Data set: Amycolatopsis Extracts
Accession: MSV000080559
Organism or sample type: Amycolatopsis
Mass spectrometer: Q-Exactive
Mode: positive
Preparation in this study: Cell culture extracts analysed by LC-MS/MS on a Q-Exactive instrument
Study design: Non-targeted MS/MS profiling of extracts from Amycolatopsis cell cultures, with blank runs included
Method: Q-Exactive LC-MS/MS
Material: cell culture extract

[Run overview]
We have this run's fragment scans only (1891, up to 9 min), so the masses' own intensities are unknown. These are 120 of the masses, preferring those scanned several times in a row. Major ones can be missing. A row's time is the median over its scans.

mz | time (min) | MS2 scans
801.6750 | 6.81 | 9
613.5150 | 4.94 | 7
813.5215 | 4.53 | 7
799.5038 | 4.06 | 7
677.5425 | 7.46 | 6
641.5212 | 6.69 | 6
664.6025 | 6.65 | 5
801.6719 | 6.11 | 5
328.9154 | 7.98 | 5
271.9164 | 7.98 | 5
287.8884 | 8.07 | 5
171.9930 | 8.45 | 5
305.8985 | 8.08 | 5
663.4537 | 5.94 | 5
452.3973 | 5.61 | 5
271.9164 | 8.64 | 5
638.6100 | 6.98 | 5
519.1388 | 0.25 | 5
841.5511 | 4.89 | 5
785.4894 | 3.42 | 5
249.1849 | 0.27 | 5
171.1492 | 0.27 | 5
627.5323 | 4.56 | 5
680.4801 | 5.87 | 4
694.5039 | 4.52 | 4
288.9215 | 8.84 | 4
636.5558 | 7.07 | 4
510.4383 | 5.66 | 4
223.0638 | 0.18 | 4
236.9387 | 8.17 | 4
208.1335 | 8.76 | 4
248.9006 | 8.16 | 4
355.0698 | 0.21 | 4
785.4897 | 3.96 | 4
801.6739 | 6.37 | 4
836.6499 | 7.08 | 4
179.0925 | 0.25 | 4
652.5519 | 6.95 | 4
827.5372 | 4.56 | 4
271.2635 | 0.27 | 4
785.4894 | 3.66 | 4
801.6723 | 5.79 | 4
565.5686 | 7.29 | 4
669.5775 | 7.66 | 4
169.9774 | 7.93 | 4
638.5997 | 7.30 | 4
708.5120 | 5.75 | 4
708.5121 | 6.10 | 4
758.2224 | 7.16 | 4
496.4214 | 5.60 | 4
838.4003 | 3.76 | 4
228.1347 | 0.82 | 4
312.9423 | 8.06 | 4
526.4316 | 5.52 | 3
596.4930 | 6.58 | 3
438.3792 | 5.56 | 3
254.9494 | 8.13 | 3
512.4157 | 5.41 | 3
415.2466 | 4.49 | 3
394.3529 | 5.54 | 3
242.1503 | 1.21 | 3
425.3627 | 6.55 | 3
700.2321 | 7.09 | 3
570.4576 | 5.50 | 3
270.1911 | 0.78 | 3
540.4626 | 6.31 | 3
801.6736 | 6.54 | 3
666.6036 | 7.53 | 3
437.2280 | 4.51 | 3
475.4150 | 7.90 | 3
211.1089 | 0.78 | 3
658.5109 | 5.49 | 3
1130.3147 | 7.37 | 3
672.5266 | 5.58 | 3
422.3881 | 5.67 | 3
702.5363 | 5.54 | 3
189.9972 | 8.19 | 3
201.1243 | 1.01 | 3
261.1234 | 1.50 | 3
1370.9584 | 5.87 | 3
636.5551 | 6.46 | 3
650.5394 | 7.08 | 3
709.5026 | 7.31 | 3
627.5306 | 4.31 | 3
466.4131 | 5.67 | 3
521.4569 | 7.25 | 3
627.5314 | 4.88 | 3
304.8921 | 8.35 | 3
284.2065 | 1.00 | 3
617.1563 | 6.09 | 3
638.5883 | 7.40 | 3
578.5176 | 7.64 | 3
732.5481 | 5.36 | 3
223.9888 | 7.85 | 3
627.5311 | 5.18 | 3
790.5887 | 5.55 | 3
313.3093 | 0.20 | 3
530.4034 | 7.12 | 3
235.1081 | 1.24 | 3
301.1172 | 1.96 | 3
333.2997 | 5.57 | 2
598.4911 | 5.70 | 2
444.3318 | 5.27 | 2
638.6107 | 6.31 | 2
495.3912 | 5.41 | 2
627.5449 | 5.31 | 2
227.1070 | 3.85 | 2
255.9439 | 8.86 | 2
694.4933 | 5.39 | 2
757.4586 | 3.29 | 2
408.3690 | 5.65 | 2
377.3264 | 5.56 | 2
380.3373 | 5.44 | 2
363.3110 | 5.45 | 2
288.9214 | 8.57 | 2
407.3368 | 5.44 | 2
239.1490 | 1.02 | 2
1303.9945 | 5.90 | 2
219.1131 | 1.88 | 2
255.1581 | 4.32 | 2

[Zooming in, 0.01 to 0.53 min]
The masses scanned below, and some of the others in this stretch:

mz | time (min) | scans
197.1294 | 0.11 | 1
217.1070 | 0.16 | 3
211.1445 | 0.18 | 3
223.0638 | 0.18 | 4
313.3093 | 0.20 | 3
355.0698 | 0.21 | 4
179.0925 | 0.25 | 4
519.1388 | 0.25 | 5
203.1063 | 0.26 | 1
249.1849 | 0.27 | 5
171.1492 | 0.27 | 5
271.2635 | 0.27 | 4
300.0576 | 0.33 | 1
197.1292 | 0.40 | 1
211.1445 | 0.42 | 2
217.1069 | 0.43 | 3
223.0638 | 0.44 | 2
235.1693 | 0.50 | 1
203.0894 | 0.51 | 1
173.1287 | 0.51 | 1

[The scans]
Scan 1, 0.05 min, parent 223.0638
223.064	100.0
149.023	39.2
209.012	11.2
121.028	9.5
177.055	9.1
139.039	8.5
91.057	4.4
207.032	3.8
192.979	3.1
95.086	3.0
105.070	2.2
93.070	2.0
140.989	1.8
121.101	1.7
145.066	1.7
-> Probably not a sample metabolite as such: calcium adduct ion, CaC10H15O3+.

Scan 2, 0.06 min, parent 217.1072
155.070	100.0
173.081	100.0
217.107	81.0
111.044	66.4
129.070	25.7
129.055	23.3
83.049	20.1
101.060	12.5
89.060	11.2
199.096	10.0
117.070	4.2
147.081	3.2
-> Tentatively Lactone G (AA-DEG), O=C1CCCCC(=O)OCCOCCO1 or a related isomer (C10H16O5, [M+H]+).
Possible structures for C10H16O5 [M+H]+ (probability):
- Lactone G (AA-DEG), O=C1CCCCC(=O)OCCOCCO1 0.38
- none of these 0.62
Fragment ions:
- m/z 83.049 C5H7O+
- m/z 89.060 C4H9O2+
- m/z 101.060 C5H9O2+
- m/z 111.044 C6H7O2+
- m/z 117.070 C9H9+
- m/z 129.055 C6H9O3+
- m/z 155.070 C8H11O3+
- m/z 173.081 C8H13O4+
- m/z 199.096 C10H15O4+
- m/z 217.107 precursor

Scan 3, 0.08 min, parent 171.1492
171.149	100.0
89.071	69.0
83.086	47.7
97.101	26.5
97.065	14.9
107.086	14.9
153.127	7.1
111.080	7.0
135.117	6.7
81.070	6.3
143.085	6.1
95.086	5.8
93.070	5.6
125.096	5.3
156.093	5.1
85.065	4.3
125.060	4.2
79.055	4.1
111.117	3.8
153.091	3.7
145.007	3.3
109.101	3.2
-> Ion C9H19N2O+, likely [M+H]+ of C9H18N2O; structure open.
Possible structures for C9H18N2O [M+H]+ (probability):
- 3-Cyclohexyl-1,1-dimethylurea, CN(C)C(=O)NC1CCCCC1 0.24
- 1-Cyclohexyl-3-ethylurea, CCNC(=O)NC1CCCCC1 0.05
- none of these 0.71
Fragment ions:
- m/z 79.055 C6H7+
- m/z 81.070 C6H9+
- m/z 83.086 C6H11+
- m/z 85.065 C5H9O+
- m/z 89.071 C3H9N2O+
- m/z 93.070 C7H9+
- m/z 95.086 C7H11+
- m/z 97.065 C6H9O+
- m/z 97.101 C7H13+
- m/z 107.086 C8H11+
- m/z 109.101 C8H13+
- m/z 111.080 C7H11O+
- m/z 111.117 C8H15+
- m/z 125.096 C8H13O+
- m/z 171.149 precursor

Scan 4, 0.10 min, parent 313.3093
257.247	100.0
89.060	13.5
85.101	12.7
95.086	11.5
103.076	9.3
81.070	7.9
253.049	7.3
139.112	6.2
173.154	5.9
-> Ion C20H41O2+, likely [M+H]+ of C20H40O2; structure open. Likely class: Fatty Acyls.
Possible structures for C20H40O2 [M+H]+ (probability):
- Butyl palmitate, CCCCCCCCCCCCCCCC(=O)OCCCC 0.06
- Isobutyl palmitate, CCCCCCCCCCCCCCCC(=O)OCC(C)C 0.05
- none of these 0.89
Fragment ions:
- m/z 81.070 C6H9+
- m/z 85.101 C6H13+
- m/z 95.086 C7H11+
- m/z 103.076 C5H11O2+
- m/z 139.112 C9H15O+
- m/z 173.154 C10H21O2+
- m/z 257.247 C16H33O2+

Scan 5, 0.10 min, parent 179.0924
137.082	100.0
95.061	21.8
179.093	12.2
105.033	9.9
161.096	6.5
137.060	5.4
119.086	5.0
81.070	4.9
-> Ion C8H11N4O+, likely [M+H]+ of C8H10N4O; structure open.
Fragment ions:
- m/z 81.070 C6H9+
- m/z 95.061 C5H7N2+
- m/z 137.082 C6H9N4+
- m/z 179.093 precursor

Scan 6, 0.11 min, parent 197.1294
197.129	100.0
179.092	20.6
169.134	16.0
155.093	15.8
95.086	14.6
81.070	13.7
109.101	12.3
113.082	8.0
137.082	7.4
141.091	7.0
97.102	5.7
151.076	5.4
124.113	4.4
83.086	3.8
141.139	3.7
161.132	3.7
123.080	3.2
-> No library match. No confident formula. Neutral losses: CO to 169.134. By mass alone: 161.132 C12H17+, 141.139 C8H17N2+, 124.113 C8H14N+, 109.101 C8H13+, 97.102 C7H13+, 95.086 C7H11+, 83.086 C6H11+, 81.070 C6H9+.

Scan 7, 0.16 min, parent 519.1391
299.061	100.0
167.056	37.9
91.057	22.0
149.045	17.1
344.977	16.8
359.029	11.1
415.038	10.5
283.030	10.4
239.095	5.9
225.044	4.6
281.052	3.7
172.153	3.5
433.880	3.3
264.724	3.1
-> Reads as siloxane background ion.

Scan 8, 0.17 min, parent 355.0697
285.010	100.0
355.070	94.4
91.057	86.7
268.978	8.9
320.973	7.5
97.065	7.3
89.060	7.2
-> Reads as siloxane background ion. This scan alone may not settle the call.

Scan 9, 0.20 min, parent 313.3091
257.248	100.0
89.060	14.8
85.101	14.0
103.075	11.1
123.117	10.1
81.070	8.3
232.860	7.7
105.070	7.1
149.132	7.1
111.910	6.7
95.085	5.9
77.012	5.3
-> Ion C20H41O2+, likely [M+H]+ of C20H40O2; structure open.
Possible structures for C20H40O2 [M+H]+ (probability):
- Butyl palmitate, CCCCCCCCCCCCCCCC(=O)OCCCC 0.06
- Isobutyl palmitate, CCCCCCCCCCCCCCCC(=O)OCC(C)C 0.05
- none of these 0.89
Fragment ions:
- m/z 81.070 C6H9+
- m/z 85.101 C6H13+
- m/z 95.085 C7H11+
- m/z 103.075 C5H11O2+
- m/z 123.117 C9H15+
- m/z 149.132 C11H17+
- m/z 257.248 C16H33O2+

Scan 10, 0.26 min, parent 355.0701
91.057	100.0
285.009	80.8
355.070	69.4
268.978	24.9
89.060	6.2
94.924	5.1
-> Reads as siloxane background ion.

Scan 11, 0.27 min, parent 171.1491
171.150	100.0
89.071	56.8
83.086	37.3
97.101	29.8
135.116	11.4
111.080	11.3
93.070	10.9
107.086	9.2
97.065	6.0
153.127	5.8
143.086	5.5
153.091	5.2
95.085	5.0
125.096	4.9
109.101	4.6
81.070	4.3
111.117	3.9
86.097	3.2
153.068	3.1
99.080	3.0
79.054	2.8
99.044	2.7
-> Ion C9H19N2O+, likely [M+H]+ of C9H18N2O; structure open.
Possible structures for C9H18N2O [M+H]+ (probability):
- 3-Cyclohexyl-1,1-dimethylurea, CN(C)C(=O)NC1CCCCC1 0.24
- 1-Cyclohexyl-3-ethylurea, CCNC(=O)NC1CCCCC1 0.05
- none of these 0.71
Fragment ions:
- m/z 79.054 C6H7+
- m/z 81.070 C6H9+
- m/z 83.086 C6H11+
- m/z 86.097 C5H12N+
- m/z 89.071 C3H9N2O+
- m/z 93.070 C7H9+
- m/z 95.085 C7H11+
- m/z 97.065 C6H9O+
- m/z 97.101 C7H13+
- m/z 99.080 C6H11O+
- m/z 107.086 C8H11+
- m/z 109.101 C8H13+
- m/z 111.080 C7H11O+
- m/z 111.117 C8H15+
- m/z 125.096 C8H13O+
- m/z 171.150 precursor

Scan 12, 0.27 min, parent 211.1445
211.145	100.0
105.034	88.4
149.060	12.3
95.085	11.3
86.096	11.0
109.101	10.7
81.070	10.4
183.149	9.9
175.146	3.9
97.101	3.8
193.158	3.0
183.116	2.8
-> Tentatively Cyclo(proline-leucine), CC(C)CC1NC(=O)C2CCCN2C1=O or a related isomer (C11H18N2O2, [M+H]+).
Possible structures for C11H18N2O2 [M+H]+ (probability):
- Cyclo(proline-leucine), CC(C)CC1NC(=O)C2CCCN2C1=O 0.46
- CC(C)CC1C(=O)NC2CCCN2C1=O 0.04
- none of these 0.50
Fragment ions:
- m/z 81.070 C6H9+
- m/z 86.096 C5H12N+
- m/z 95.085 C7H11+
- m/z 97.101 C7H13+
- m/z 105.034 C7H5O+
- m/z 109.101 C8H13+
- m/z 183.149 C10H19N2O+
- m/z 211.145 precursor

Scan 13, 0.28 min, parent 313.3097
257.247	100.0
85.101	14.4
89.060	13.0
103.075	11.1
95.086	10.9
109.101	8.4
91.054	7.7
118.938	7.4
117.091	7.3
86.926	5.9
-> Ion C20H41O2+, likely [M+H]+ of C20H40O2; structure open. Likely class: Fatty Acyls.
Possible structures for C20H40O2 [M+H]+ (probability):
- Butyl palmitate, CCCCCCCCCCCCCCCC(=O)OCCCC 0.06
- Isobutyl palmitate, CCCCCCCCCCCCCCCC(=O)OCC(C)C 0.05
- none of these 0.89
Fragment ions:
- m/z 85.101 C6H13+
- m/z 95.086 C7H11+
- m/z 103.075 C5H11O2+
- m/z 109.101 C8H13+
- m/z 117.091 C6H13O2+
- m/z 257.247 C16H33O2+

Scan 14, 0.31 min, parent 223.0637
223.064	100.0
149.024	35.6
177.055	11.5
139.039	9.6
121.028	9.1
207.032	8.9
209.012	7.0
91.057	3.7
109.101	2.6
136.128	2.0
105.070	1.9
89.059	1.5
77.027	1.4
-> Probably not a sample metabolite as such: calcium adduct ion, CaC10H15O3+.

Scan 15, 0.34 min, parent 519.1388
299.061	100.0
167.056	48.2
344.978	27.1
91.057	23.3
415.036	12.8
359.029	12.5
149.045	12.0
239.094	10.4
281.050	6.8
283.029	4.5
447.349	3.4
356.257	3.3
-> Reads as siloxane background ion.

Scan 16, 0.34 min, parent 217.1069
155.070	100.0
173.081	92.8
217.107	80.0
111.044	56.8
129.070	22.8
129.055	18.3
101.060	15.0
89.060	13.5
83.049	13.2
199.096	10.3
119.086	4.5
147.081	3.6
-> Tentatively Lactone G (AA-DEG), O=C1CCCCC(=O)OCCOCCO1 or a related isomer (C10H16O5, [M+H]+).
Possible structures for C10H16O5 [M+H]+ (probability):
- Lactone G (AA-DEG), O=C1CCCCC(=O)OCCOCCO1 0.39
- none of these 0.61
Fragment ions:
- m/z 83.049 C5H7O+
- m/z 89.060 C4H9O2+
- m/z 101.060 C5H9O2+
- m/z 111.044 C6H7O2+
- m/z 119.086 C9H11+
- m/z 129.055 C6H9O3+
- m/z 155.070 C8H11O3+
- m/z 173.081 C8H13O4+
- m/z 199.096 C10H15O4+
- m/z 217.107 precursor

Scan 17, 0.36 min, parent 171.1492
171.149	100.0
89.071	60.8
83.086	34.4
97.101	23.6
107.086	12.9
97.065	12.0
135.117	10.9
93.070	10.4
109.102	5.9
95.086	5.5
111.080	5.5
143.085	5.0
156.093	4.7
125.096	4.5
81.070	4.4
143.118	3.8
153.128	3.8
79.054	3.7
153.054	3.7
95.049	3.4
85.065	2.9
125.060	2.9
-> Ion C9H19N2O+, likely [M+H]+ of C9H18N2O; structure open.
Possible structures for C9H18N2O [M+H]+ (probability):
- 3-Cyclohexyl-1,1-dimethylurea, CN(C)C(=O)NC1CCCCC1 0.24
- 1-Cyclohexyl-3-ethylurea, CCNC(=O)NC1CCCCC1 0.05
- none of these 0.71
Fragment ions:
- m/z 79.054 C6H7+
- m/z 81.070 C6H9+
- m/z 83.086 C6H11+
- m/z 85.065 C5H9O+
- m/z 89.071 C3H9N2O+
- m/z 93.070 C7H9+
- m/z 95.086 C7H11+
- m/z 97.065 C6H9O+
- m/z 97.101 C7H13+
- m/z 107.086 C8H11+
- m/z 109.102 C8H13+
- m/z 111.080 C7H11O+
- m/z 125.096 C8H13O+
- m/z 143.118 C7H15N2O+
- m/z 171.149 precursor

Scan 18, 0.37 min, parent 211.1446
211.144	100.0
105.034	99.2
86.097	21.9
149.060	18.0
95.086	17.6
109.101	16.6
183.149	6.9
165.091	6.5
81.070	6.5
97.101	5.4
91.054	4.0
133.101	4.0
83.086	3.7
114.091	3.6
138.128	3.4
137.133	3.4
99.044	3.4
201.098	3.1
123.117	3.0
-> Tentatively Cyclo(proline-leucine), CC(C)CC1NC(=O)C2CCCN2C1=O or a related isomer (C11H18N2O2, [M+H]+).
Possible structures for C11H18N2O2 [M+H]+ (probability):
- Cyclo(proline-leucine), CC(C)CC1NC(=O)C2CCCN2C1=O 0.46
- CC(C)CC1C(=O)NC2CCCN2C1=O 0.04
- none of these 0.50
Fragment ions:
- m/z 81.070 C6H9+
- m/z 86.097 C5H12N+
- m/z 91.054 C7H7+
- m/z 95.086 C7H11+
- m/z 97.101 C7H13+
- m/z 105.034 C7H5O+
- m/z 109.101 C8H13+
- m/z 165.091 C10H13O2+
- m/z 183.149 C10H19N2O+
- m/z 211.144 precursor

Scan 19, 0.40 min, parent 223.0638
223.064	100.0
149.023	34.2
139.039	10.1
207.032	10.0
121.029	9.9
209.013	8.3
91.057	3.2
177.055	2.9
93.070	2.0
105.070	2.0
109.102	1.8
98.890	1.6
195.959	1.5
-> Probably not a sample metabolite as such: calcium adduct ion, CaC10H15O3+.

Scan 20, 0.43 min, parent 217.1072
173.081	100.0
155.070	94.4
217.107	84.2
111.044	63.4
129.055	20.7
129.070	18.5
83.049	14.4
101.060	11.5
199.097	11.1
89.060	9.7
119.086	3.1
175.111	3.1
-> Tentatively Lactone G (AA-DEG), O=C1CCCCC(=O)OCCOCCO1 or a related isomer (C10H16O5, [M+H]+).
Possible structures for C10H16O5 [M+H]+ (probability):
- Lactone G (AA-DEG), O=C1CCCCC(=O)OCCOCCO1 0.38
- none of these 0.62
Fragment ions:
- m/z 83.049 C5H7O+
- m/z 89.060 C4H9O2+
- m/z 101.060 C5H9O2+
- m/z 111.044 C6H7O2+
- m/z 129.055 C6H9O3+
- m/z 155.070 C8H11O3+
- m/z 173.081 C8H13O4+
- m/z 199.097 C10H15O4+
- m/z 217.107 precursor

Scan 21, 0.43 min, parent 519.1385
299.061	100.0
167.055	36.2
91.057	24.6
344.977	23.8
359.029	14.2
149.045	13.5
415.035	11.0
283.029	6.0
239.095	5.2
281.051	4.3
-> Reads as siloxane background ion.

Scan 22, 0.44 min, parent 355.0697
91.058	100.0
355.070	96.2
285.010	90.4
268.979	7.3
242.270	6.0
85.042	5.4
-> Reads as siloxane background ion.

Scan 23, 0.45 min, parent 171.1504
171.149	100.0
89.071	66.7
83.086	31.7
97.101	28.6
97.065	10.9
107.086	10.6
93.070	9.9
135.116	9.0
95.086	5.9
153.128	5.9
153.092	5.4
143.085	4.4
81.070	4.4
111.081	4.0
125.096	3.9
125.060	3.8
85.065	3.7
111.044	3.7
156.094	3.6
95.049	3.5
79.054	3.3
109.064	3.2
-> Ion C9H19N2O+, likely [M+H]+ of C9H18N2O; structure open.
Fragment ions:
- m/z 79.054 C6H7+
- m/z 81.070 C6H9+
- m/z 83.086 C6H11+
- m/z 85.065 C5H9O+
- m/z 89.071 C3H9N2O+
- m/z 93.070 C7H9+
- m/z 95.086 C7H11+
- m/z 97.065 C6H9O+
- m/z 97.101 C7H13+
- m/z 107.086 C8H11+
- m/z 111.081 C7H11O+
- m/z 125.096 C8H13O+
- m/z 171.149 precursor

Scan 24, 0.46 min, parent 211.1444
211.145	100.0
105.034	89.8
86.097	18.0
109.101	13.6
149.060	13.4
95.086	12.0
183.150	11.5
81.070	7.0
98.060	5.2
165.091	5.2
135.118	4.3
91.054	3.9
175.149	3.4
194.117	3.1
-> Tentatively Cyclo(proline-leucine), CC(C)CC1NC(=O)C2CCCN2C1=O or a related isomer (C11H18N2O2, [M+H]+).
Possible structures for C11H18N2O2 [M+H]+ (probability):
- Cyclo(proline-leucine), CC(C)CC1NC(=O)C2CCCN2C1=O 0.47
- CC(C)CC1C(=O)NC2CCCN2C1=O 0.04
- none of these 0.49
Fragment ions:
- m/z 81.070 C6H9+
- m/z 86.097 C5H12N+
- m/z 91.054 C7H7+
- m/z 95.086 C7H11+
- m/z 98.060 C5H8NO+
- m/z 105.034 C7H5O+
- m/z 109.101 C8H13+
- m/z 135.118 C10H15+
- m/z 165.091 C10H13O2+
- m/z 183.150 C10H19N2O+
- m/z 211.145 precursor

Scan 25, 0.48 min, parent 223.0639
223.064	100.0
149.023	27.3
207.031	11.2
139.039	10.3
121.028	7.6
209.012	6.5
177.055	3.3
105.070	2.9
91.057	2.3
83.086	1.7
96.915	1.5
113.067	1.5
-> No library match. No confident formula. By mass alone: 105.070 C8H9+, 83.086 C6H11+.

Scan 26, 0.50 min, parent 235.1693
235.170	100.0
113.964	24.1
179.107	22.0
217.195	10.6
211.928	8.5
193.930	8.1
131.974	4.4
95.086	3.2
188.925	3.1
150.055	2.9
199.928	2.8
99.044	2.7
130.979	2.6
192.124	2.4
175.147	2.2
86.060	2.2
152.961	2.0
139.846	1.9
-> Ion C15H23O2+, likely [M+H]+ of C15H22O2; structure open.

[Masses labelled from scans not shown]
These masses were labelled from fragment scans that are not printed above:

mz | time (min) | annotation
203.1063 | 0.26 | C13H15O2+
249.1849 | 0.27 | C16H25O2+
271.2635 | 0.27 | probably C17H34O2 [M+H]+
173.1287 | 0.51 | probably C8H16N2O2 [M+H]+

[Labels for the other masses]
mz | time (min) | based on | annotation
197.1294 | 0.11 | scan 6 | unassigned
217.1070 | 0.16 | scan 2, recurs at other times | tentatively Lactone G (AA-DEG) or an isomer, C10H16O5 [M+H]+, usually a lab contaminant (perhaps background, or a peak's tail)
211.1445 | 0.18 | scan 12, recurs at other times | tentatively Cyclo(proline-leucine) or an isomer, C11H18N2O2 [M+H]+ (perhaps background, or a peak's tail)
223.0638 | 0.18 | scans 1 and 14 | probably a calcium adduct ion
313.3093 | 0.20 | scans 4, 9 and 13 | probably C20H40O2 [M+H]+
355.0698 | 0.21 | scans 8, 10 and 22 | probably a siloxane background ion
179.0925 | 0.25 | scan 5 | probably C8H10N4O [M+H]+
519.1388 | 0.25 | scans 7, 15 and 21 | probably a siloxane background ion
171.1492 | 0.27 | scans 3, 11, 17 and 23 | probably C9H18N2O [M+H]+
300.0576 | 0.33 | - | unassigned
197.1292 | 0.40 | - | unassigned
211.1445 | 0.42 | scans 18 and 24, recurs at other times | tentatively Cyclo(proline-leucine) or an isomer, C11H18N2O2 [M+H]+ (perhaps background, or a peak's tail)
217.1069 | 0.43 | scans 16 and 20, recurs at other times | tentatively Lactone G (AA-DEG) or an isomer, C10H16O5 [M+H]+, usually a lab contaminant (perhaps background, or a peak's tail)
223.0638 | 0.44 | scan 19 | probably a calcium adduct ion
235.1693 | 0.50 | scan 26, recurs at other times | probably C15H22O2 [M+H]+ (perhaps background, or a peak's tail)
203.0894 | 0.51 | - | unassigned